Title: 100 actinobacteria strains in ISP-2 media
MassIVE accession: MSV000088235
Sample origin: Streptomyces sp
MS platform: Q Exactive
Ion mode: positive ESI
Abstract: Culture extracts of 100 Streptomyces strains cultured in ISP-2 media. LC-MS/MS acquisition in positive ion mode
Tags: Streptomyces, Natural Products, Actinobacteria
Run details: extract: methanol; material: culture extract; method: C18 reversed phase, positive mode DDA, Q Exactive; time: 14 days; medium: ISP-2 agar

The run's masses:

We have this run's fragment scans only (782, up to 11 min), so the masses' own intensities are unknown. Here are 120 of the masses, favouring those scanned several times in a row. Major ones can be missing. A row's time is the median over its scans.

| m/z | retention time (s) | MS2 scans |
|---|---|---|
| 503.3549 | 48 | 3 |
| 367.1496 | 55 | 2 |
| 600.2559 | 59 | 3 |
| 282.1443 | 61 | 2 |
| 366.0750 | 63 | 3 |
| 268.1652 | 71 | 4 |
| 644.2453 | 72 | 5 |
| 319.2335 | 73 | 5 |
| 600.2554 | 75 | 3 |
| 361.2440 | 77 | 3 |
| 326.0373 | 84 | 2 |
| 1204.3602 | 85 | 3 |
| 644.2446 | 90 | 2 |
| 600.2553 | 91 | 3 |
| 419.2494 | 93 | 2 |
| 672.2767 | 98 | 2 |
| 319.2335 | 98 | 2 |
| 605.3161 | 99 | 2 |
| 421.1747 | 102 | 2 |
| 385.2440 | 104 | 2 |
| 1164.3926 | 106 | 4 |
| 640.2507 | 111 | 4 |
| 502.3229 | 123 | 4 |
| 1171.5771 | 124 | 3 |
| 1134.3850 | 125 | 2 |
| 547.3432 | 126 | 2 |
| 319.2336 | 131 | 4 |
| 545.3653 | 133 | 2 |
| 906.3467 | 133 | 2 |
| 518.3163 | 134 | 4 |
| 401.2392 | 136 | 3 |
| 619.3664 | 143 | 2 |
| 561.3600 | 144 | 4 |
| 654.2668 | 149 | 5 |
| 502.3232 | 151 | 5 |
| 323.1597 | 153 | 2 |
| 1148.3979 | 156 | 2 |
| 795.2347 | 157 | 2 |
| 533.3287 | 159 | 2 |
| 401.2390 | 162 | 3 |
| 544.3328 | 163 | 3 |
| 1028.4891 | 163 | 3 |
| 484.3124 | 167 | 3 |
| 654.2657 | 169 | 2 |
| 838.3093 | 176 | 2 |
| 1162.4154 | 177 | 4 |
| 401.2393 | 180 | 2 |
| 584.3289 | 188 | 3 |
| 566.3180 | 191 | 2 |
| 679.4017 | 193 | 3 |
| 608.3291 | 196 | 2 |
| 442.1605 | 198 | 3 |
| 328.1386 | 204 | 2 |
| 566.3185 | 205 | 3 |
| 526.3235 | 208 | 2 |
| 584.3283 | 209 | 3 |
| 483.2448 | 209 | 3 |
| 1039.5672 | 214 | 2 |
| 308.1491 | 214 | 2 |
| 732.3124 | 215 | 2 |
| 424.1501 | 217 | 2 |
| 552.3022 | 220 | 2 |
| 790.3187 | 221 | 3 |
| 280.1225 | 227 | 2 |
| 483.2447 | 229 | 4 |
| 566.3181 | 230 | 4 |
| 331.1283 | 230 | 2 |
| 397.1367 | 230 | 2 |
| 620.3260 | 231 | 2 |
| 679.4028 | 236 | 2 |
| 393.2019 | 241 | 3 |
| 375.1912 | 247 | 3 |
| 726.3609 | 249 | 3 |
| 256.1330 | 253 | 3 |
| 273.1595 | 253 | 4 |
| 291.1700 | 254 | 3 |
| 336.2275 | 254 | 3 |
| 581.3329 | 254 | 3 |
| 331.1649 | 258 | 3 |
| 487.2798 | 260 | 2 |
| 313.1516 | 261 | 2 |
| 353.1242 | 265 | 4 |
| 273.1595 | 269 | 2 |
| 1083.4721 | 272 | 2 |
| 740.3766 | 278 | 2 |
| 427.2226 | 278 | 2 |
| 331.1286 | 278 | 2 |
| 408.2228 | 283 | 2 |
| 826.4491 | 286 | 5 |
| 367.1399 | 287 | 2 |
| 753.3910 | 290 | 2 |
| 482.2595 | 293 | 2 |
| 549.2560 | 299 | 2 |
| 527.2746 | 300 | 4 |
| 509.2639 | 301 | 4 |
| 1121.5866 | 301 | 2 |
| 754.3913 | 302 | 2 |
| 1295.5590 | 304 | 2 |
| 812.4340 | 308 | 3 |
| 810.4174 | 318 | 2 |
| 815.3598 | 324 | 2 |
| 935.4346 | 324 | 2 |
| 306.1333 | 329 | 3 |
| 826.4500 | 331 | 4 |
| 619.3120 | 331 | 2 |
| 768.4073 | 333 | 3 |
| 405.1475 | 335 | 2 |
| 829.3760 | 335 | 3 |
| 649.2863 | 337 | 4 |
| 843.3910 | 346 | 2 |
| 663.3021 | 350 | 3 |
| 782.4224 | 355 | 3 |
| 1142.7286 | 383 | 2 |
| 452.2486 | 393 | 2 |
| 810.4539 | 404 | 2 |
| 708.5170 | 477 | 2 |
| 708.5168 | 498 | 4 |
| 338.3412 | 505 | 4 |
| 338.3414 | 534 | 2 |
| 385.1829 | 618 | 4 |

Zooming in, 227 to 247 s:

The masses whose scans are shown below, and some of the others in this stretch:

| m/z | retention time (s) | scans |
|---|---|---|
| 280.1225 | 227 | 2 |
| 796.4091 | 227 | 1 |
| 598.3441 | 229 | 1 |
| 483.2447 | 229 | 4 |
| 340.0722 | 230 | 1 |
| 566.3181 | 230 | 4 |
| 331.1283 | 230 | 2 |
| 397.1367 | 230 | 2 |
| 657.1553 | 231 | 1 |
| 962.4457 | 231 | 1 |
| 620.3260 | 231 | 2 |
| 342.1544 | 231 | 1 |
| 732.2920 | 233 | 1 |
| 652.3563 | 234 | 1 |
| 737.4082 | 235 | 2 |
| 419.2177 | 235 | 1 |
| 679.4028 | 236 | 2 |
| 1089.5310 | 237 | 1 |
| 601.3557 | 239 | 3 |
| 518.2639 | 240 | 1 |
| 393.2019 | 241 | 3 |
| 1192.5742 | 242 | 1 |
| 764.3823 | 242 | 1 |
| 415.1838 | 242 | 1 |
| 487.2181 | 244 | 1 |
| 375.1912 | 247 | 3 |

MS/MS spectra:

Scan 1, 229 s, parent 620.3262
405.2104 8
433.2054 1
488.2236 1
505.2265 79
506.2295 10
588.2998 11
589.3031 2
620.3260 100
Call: Ranked ion formulas (unconfirmed): C29H50NO13+ 0.21. Neutral losses: CH4O to 588.2998.

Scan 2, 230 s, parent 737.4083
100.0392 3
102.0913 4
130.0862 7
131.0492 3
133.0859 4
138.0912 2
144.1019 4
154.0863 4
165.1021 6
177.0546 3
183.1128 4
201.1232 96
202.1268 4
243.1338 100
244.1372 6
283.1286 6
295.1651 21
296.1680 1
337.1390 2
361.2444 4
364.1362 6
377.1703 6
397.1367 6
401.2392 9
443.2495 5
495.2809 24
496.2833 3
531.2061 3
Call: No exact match. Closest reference: deferoxamine, CC(=O)N(O)CCCCCNC(=O)CCC(=O)N(O)CCCCCNC(=O)CCC(=O)N(O)CCCCCN ([M+H]+ 561.3606), shifted by +176.0473 (+C10H8O3). Likely C35H56N6O11, observed as [M+H]+. The link is tentative.
Assigned peaks:
  100.0392 = C4H6NO2+
  102.0913 = C5H12NO+
  138.0912 = C8H12NO+
  144.1019 = C7H14NO2+
  154.0863 = C8H12NO2+
  165.1021 = C9H13N2O+
  183.1128 = C9H15N2O2+
  243.1338 = C11H19N2O4+
  283.1286 = C13H19N2O5+
  295.1651 = C15H23N2O4+
  361.2444 = C16H33N4O5+
  377.1703 = C19H25N2O6+
  401.2392 = C18H33N4O6+

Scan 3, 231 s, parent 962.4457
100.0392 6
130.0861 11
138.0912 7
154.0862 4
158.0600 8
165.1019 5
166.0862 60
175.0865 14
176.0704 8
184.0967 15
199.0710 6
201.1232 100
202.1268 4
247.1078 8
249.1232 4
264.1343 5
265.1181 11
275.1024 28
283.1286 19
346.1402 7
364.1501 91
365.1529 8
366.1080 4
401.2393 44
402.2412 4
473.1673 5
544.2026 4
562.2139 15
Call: By mass alone: 166.0862 C9H12NO2+, 165.1019 C9H13N2O+, 138.0912 C8H12NO+, 130.0861 C6H12NO2+, 100.0392 C4H6NO2+.

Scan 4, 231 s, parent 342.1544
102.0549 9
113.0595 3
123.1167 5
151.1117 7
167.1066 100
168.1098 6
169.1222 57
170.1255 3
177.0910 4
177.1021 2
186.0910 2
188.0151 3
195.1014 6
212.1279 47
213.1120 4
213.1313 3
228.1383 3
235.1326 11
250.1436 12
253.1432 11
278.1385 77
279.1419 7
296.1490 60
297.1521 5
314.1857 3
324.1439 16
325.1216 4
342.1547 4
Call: Likely formula C16H23NO7 ([M+H]+, ion C16H24NO7+). Class: Carboxylic acids and derivatives.
Assigned peaks:
  102.0549 = C4H8NO2+
  123.1167 = C9H15+
  151.1117 = C10H15O+
  167.1066 = C10H15O2+
  169.1222 = C10H17O2+
  177.0910 = C11H13O2+
  195.1014 = C11H15O3+
  212.1279 = C11H18NO3+
  235.1326 = C14H19O3+
  250.1436 = C14H20NO3+ (C2H4O4 lost)
  253.1432 = C14H21O4+ (C2H3NO3 lost)
  278.1385 = C15H20NO4+ (CH2O2 + H2O lost)
  296.1490 = C15H22NO5+ (CH2O2 lost)
  324.1439 = C16H22NO6+ (H2O lost)
  342.1547 = C16H24NO7+ precursor

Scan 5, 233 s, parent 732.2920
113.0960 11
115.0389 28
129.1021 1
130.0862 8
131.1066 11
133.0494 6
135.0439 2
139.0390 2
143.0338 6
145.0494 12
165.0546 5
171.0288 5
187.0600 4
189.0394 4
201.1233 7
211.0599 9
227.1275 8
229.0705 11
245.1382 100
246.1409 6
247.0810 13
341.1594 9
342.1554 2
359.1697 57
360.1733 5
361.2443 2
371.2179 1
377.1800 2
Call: Ranked ion formulas (unconfirmed): C37H47N3NaO9S+ 0.13. By mass alone: 171.0288 C7H7O5+, 145.0494 C6H9O4+, 143.0338 C6H7O4+, 133.0494 C5H9O4+, 131.1066 C7H15O2+, 130.0862 C6H12NO2+, 115.0389 C5H7O3+, 113.0960 C7H13O+.

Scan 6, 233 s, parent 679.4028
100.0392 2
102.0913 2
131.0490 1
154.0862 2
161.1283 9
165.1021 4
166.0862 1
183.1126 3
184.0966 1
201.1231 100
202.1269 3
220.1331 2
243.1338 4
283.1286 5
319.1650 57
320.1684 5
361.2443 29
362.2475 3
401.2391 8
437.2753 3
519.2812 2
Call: Likely formula C33H54N6O9 ([M+H]+, ion C33H55N6O9+). Class: Benzene and substituted derivatives.
Candidates for C33H54N6O9 [M+H]+, with the chance of each:
  CC(=O)N(O)CCCCCNC(=O)CCC(=O)N(O)CCCCCNC(=O)CCC(=O)N(O)CCCCCNC(=O)Cc1ccccc1 23%
  CC(=O)NCCCCCN(O)C(=O)CCC(=O)NCCCCCN(O)C(=O)CCC(=O)NCCCCCN(O)C(=O)Cc1ccccc1 (in silico) 3%
  something else 74%
Assigned peaks:
  161.1283 = C7H17N2O2+
  165.1021 = C9H13N2O+
  243.1338 = C11H19N2O4+
  283.1286 = C13H19N2O5+
  319.1650 = C17H23N2O4+
  361.2443 = C16H33N4O5+
  401.2391 = C18H33N4O6+

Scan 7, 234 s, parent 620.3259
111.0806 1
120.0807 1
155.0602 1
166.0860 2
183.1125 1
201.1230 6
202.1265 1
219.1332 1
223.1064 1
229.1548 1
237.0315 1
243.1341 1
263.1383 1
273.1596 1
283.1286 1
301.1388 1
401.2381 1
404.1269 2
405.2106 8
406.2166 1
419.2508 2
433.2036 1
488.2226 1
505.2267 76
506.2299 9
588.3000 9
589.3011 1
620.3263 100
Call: Ion formula probably C33H43N6O6+. What was isolated is the M+1 isotope of that ion.

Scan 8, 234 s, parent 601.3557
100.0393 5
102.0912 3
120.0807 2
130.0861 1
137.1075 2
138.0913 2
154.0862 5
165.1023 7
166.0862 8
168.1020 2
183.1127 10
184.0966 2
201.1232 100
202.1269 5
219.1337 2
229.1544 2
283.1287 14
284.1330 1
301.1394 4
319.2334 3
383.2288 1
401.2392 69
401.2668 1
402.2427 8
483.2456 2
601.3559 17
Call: [M+H]+ of deferrioxamine E (C27H48N6O9); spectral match. ON1CCCCCNC(=O)CCC(=O)N(O)CCCCCNC(=O)CCC(=O)N(O)CCCCCNC(=O)CCC1=O.
Assigned peaks:
  100.0393 = C4H6NO2+
  102.0912 = C5H12NO+
  138.0913 = C8H12NO+
  154.0862 = C8H12NO2+
  165.1023 = C9H13N2O+
  166.0862 = C9H12NO2+
  168.1020 = C9H14NO2+
  183.1127 = C9H15N2O2+
  219.1337 = C9H19N2O4+
  283.1287 = C13H19N2O5+
  301.1394 = C13H21N2O6+
  319.2334 = C14H31N4O4+
  383.2288 = C18H31N4O5+
  401.2392 = C18H33N4O6+
  601.3559 = C27H49N6O9+ precursor

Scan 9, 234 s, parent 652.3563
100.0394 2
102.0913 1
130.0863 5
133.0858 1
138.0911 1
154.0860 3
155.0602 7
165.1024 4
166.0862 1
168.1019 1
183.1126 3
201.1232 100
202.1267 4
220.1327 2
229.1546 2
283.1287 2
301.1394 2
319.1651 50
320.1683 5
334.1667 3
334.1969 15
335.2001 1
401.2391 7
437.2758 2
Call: Best formula C31H49N5O10 as [M+H]+; not identified further.
Assigned peaks:
  130.0863 = C6H12NO2+
  155.0602 = C10H7N2+
  319.1651 = C17H23N2O4+
  334.1969 = C14H28N3O6+
  401.2391 = C18H33N4O6+

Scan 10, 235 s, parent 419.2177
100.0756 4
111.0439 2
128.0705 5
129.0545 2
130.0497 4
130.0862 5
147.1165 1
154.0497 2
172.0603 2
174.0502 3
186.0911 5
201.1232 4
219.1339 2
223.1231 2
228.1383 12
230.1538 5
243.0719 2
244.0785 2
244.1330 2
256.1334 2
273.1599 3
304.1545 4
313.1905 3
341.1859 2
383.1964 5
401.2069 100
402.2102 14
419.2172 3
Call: Ranked ion formulas (unconfirmed): C22H31N2O6+ 0.81. Top candidate: [M+H]+ of C22H30N2O6. Under C22H31N2O6+: assigned ions: 401.2069 C22H29N2O5+, 383.1964 C22H27N2O4+, 304.1545 C17H22NO4+, 230.1538 C15H20NO+, 228.1383 C15H18NO+, 186.0911 C12H12NO+, 130.0862 C6H12NO2+, 130.0497 C5H8NO3+, 128.0705 C6H10NO2+. Neutral losses: H2O to 401.2069.

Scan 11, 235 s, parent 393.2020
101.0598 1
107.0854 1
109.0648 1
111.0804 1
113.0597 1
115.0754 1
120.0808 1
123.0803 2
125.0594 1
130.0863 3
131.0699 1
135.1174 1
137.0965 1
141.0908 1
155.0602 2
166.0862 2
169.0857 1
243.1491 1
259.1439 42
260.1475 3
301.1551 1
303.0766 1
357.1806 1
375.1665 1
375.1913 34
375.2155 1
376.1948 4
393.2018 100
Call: Likely formula C20H28N2O6 ([M+H]+, ion C20H29N2O6+). Class: Diazanaphthalenes.
Candidates for C20H28N2O6 [M+H]+, with the chance of each:
  Hunanamycin A, Cc1cc2c3c(c1C)C(C)(C)CCn3c(=O)c(=O)n2CC(O)C(O)C(O)CO 49%
  Cc1cc2nc(OCC(O)C(O)C(O)CO)c(=O)n3c2c(c1C)C(C)(C)CC3 17%
  something else 34%
Assigned peaks:
  123.0803 = C8H11O+
  130.0863 = C6H12NO2+
  155.0602 = C10H7N2+
  166.0862 = C9H12NO2+
  259.1439 = C15H19N2O2+
  375.1913 = C20H27N2O5+ (H2O lost)
  393.2018 = C20H29N2O6+ precursor

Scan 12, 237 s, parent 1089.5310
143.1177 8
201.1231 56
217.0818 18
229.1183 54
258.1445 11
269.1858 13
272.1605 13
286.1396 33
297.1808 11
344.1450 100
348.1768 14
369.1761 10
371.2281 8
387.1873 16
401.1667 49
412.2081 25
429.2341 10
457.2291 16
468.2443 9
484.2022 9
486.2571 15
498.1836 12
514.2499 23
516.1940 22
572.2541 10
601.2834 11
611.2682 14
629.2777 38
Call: By mass alone: 143.1177 C7H15N2O+.

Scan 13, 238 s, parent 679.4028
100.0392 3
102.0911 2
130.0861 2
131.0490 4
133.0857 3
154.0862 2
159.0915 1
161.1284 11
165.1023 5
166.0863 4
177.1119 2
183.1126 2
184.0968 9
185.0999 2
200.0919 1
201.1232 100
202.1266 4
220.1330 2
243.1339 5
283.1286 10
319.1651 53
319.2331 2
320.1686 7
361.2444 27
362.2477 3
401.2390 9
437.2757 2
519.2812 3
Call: Likely formula C33H54N6O9 ([M+H]+, ion C33H55N6O9+). Class: Benzene and substituted derivatives.
Candidates for C33H54N6O9 [M+H]+, with the chance of each:
  CC(=O)N(O)CCCCCNC(=O)CCC(=O)N(O)CCCCCNC(=O)CCC(=O)N(O)CCCCCNC(=O)Cc1ccccc1 23%
  CC(=O)NCCCCCN(O)C(=O)CCC(=O)NCCCCCN(O)C(=O)CCC(=O)NCCCCCN(O)C(=O)Cc1ccccc1 (in silico) 3%
  something else 74%
Assigned peaks:
  161.1284 = C7H17N2O2+
  165.1023 = C9H13N2O+
  166.0863 = C9H12NO2+
  184.0968 = C9H14NO3+
  243.1339 = C11H19N2O4+
  283.1286 = C13H19N2O5+
  319.1651 = C17H23N2O4+
  361.2444 = C16H33N4O5+
  401.2390 = C18H33N4O6+

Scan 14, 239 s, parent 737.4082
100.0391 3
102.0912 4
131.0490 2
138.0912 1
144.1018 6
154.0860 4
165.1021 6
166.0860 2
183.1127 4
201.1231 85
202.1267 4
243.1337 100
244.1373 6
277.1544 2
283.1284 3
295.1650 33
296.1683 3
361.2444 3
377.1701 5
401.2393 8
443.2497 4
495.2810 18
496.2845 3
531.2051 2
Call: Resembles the [M+H]+ spectrum of deferoxamine (CC(=O)N(O)CCCCCNC(=O)CCC(=O)N(O)CCCCCNC(=O)CCC(=O)N(O)CCCCCN, m/z 561.3606); the precursor differs by +C10H8O3. That gives C35H56N6O11 ([M+H]+). The link is tentative.
Assigned peaks:
  100.0391 = C4H6NO2+
  102.0912 = C5H12NO+
  138.0912 = C8H12NO+
  144.1018 = C7H14NO2+
  154.0860 = C8H12NO2+
  165.1021 = C9H13N2O+
  166.0860 = C9H12NO2+
  183.1127 = C9H15N2O2+
  243.1337 = C11H19N2O4+
  283.1284 = C13H19N2O5+
  295.1650 = C15H23N2O4+
  361.2444 = C16H33N4O5+
  377.1701 = C19H25N2O6+
  401.2393 = C18H33N4O6+
  443.2497 = C20H35N4O7+
  495.2810 = C24H39N4O7+

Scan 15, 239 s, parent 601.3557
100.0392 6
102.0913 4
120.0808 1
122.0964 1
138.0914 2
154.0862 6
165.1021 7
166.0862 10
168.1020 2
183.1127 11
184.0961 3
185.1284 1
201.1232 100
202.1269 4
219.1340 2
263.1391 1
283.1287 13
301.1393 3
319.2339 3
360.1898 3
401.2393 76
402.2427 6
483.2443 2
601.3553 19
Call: [M+H]+ of deferrioxamine E (C27H48N6O9); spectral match. O=C1CCC(=O)N(O)CCCCCNC(=O)CCC(=O)N(O)CCCCCNC(=O)CCC(=O)N(O)CCCCCN1.
Assigned peaks:
  100.0392 = C4H6NO2+
  102.0913 = C5H12NO+
  138.0914 = C8H12NO+
  154.0862 = C8H12NO2+
  165.1021 = C9H13N2O+
  166.0862 = C9H12NO2+
  168.1020 = C9H14NO2+
  183.1127 = C9H15N2O2+
  184.0961 = C9H14NO3+
  219.1340 = C9H19N2O4+
  283.1287 = C13H19N2O5+
  301.1393 = C13H21N2O6+
  319.2339 = C14H31N4O4+
  401.2393 = C18H33N4O6+
  601.3553 = C27H49N6O9+ precursor

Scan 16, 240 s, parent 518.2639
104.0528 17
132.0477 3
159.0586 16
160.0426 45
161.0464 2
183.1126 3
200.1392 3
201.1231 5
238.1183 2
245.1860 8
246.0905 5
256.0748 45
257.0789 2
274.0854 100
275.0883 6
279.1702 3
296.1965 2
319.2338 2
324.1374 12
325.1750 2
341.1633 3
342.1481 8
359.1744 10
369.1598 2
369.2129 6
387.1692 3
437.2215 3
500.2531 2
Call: Ion formula probably C22H40N5O7S+.
Assigned peaks:
  104.0528 = C4H10NS+
  159.0586 = C6H11N2OS+
  160.0426 = C6H10NO2S+
  245.1860 = C12H25N2O3+
  324.1374 = C15H22N3O3S+
  342.1481 = C15H24N3O4S+
  359.1744 = C15H27N4O4S+
  369.2129 = C17H29N4O5+

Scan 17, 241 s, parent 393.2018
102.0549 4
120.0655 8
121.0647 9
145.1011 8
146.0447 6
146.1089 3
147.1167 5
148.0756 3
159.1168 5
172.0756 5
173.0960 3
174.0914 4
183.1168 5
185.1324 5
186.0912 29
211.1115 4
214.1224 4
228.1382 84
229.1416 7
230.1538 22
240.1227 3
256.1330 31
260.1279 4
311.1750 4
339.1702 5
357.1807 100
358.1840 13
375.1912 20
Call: Likely formula C20H28N2O6 ([M+H]+, ion C20H29N2O6+).
Assigned peaks:
  120.0655 = C4H10NO3+
  121.0647 = C8H9O+
  145.1011 = C11H13+
  146.0447 = C5H8NO4+
  147.1167 = C11H15+
  159.1168 = C12H15+
  172.0756 = C11H10NO+
  183.1168 = C14H15+
  185.1324 = C14H17+
  186.0912 = C12H12NO+
  228.1382 = C15H18NO+
  230.1538 = C15H20NO+
  256.1330 = C16H18NO2+
  311.1750 = C19H23N2O2+
  339.1702 = C20H23N2O3+ (3 H2O lost)
  357.1807 = C20H25N2O4+ (2 H2O lost)
  375.1912 = C20H27N2O5+ (H2O lost)

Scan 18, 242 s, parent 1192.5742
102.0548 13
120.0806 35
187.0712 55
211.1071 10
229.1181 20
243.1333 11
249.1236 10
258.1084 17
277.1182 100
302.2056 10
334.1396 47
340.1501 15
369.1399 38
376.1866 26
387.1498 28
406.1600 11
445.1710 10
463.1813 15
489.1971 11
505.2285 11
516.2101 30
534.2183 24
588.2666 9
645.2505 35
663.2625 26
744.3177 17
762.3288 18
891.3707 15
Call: By mass alone: 120.0806 C8H10N+, 102.0548 C4H8NO2+.

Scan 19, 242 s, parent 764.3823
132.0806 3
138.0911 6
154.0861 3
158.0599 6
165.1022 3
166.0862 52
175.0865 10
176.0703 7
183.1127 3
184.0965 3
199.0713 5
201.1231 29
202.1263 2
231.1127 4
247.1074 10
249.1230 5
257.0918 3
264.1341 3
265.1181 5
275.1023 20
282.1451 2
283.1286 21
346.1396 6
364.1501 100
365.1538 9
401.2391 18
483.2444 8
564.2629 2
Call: By mass alone: 166.0862 C9H12NO2+, 138.0911 C8H12NO+.

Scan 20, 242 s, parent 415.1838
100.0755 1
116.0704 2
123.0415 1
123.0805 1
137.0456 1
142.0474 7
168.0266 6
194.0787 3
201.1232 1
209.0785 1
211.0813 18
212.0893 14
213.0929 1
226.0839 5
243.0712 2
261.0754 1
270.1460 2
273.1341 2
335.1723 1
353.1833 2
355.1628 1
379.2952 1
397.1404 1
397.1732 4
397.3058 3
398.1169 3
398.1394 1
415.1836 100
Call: Elutes with scan 11, and together they fit one molecule, C20H28N2O6, as [M+H]+ there and [M+Na]+ here. That would make the ion C20H28N2NaO6+.
Assigned peaks:
  100.0755 = C5H10NO+
  116.0704 = C5H10NO2+
  123.0415 = C5H8NaO2+
  142.0474 = C4H9NNaO3+
  168.0266 = C5H7NNaO4+
  194.0787 = C8H13NNaO3+
  209.0785 = C9H14NaO4+
  212.0893 = C8H15NNaO4+
  226.0839 = C12H13NNaO2+
  261.0754 = C14H13O5+
  270.1460 = C15H21NNaO2+
  335.1723 = C19H24N2NaO2+ (CH4O4 lost)
  353.1833 = C19H26N2NaO3+ (CH2O3 lost)
  355.1628 = C18H24N2NaO4+ (C2H4O2 lost)
  397.1732 = C20H26N2NaO5+ (H2O lost)
  415.1836 = C20H28N2NaO6+ precursor

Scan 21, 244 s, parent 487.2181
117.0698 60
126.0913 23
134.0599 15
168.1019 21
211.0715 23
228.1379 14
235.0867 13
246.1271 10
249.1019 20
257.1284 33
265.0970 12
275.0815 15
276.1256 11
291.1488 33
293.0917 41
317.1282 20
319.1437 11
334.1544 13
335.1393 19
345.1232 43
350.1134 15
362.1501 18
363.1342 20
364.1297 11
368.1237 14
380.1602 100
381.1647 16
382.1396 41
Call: Ranked ion formulas (unconfirmed): C24H31N4O7+ 0.17. By mass alone: 168.1019 C9H14NO2+, 126.0913 C7H12NO+, 117.0698 C9H9+.

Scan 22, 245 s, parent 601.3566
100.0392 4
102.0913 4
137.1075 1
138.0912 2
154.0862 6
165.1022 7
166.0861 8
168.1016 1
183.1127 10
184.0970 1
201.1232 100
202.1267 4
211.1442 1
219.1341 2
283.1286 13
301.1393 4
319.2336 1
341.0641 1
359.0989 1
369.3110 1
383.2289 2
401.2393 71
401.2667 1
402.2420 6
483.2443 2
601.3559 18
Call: Neutral formula C27H48N6O9 ([M+H]+); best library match deferrioxamine E, SMILES O=C1CCC(=O)NCCCCCN(O)C(=O)CCC(=O)NCCCCCN(O)C(=O)CCC(=O)NCCCCCN1O. Compound class: Phenylpropanoids and polyketides / Macrolactams.
Assigned peaks:
  100.0392 = C4H6NO2+
  102.0913 = C5H12NO+
  138.0912 = C8H12NO+
  154.0862 = C8H12NO2+
  165.1022 = C9H13N2O+
  166.0861 = C9H12NO2+
  168.1016 = C9H14NO2+
  183.1127 = C9H15N2O2+
  184.0970 = C9H14NO3+
  283.1286 = C13H19N2O5+
  301.1393 = C13H21N2O6+
  319.2336 = C14H31N4O4+
  383.2289 = C18H31N4O5+
  401.2393 = C18H33N4O6+
  601.3559 = C27H49N6O9+ precursor

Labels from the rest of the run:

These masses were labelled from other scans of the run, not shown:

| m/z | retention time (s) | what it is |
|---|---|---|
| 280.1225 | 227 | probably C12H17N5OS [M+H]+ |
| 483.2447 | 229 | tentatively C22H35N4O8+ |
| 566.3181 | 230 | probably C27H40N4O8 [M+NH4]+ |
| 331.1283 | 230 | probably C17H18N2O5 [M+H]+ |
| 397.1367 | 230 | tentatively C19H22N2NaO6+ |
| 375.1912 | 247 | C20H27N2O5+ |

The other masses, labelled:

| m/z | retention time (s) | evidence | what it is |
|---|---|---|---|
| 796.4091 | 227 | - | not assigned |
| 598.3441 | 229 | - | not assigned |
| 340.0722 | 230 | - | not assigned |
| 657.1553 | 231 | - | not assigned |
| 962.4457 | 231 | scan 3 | not assigned |
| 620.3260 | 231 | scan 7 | perhaps an isotope peak of C33H43N6O6+ |
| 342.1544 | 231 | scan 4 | probably C16H23NO7 [M+H]+ |
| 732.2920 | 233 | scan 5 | not assigned |
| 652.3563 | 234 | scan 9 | probably C31H49N5O10 [M+H]+ |
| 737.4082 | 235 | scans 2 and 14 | probably C35H56N6O11 [M+H]+ |
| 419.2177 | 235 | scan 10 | not assigned |
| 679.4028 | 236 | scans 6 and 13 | probably C33H54N6O9 [M+H]+ |
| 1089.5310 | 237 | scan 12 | not assigned |
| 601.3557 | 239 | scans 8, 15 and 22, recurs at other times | putatively deferrioxamine E, C27H48N6O9 [M+H]+ (perhaps background, or a peak's tail) |
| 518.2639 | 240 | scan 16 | tentatively C22H40N5O7S+ |
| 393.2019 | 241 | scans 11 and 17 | probably C20H28N2O6 [M+H]+ |
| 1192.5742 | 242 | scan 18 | not assigned |
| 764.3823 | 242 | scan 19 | not assigned |
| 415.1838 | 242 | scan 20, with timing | probably [M+Na]+ of the molecule that gives 393.2019 (C20H28N2O6) |
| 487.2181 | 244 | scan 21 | not assigned |

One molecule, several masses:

- At 241 s, 2 masses probably come from one molecule, C20H28N2O6: 393.2019 [M+H]+ and 415.1838 [M+Na]+.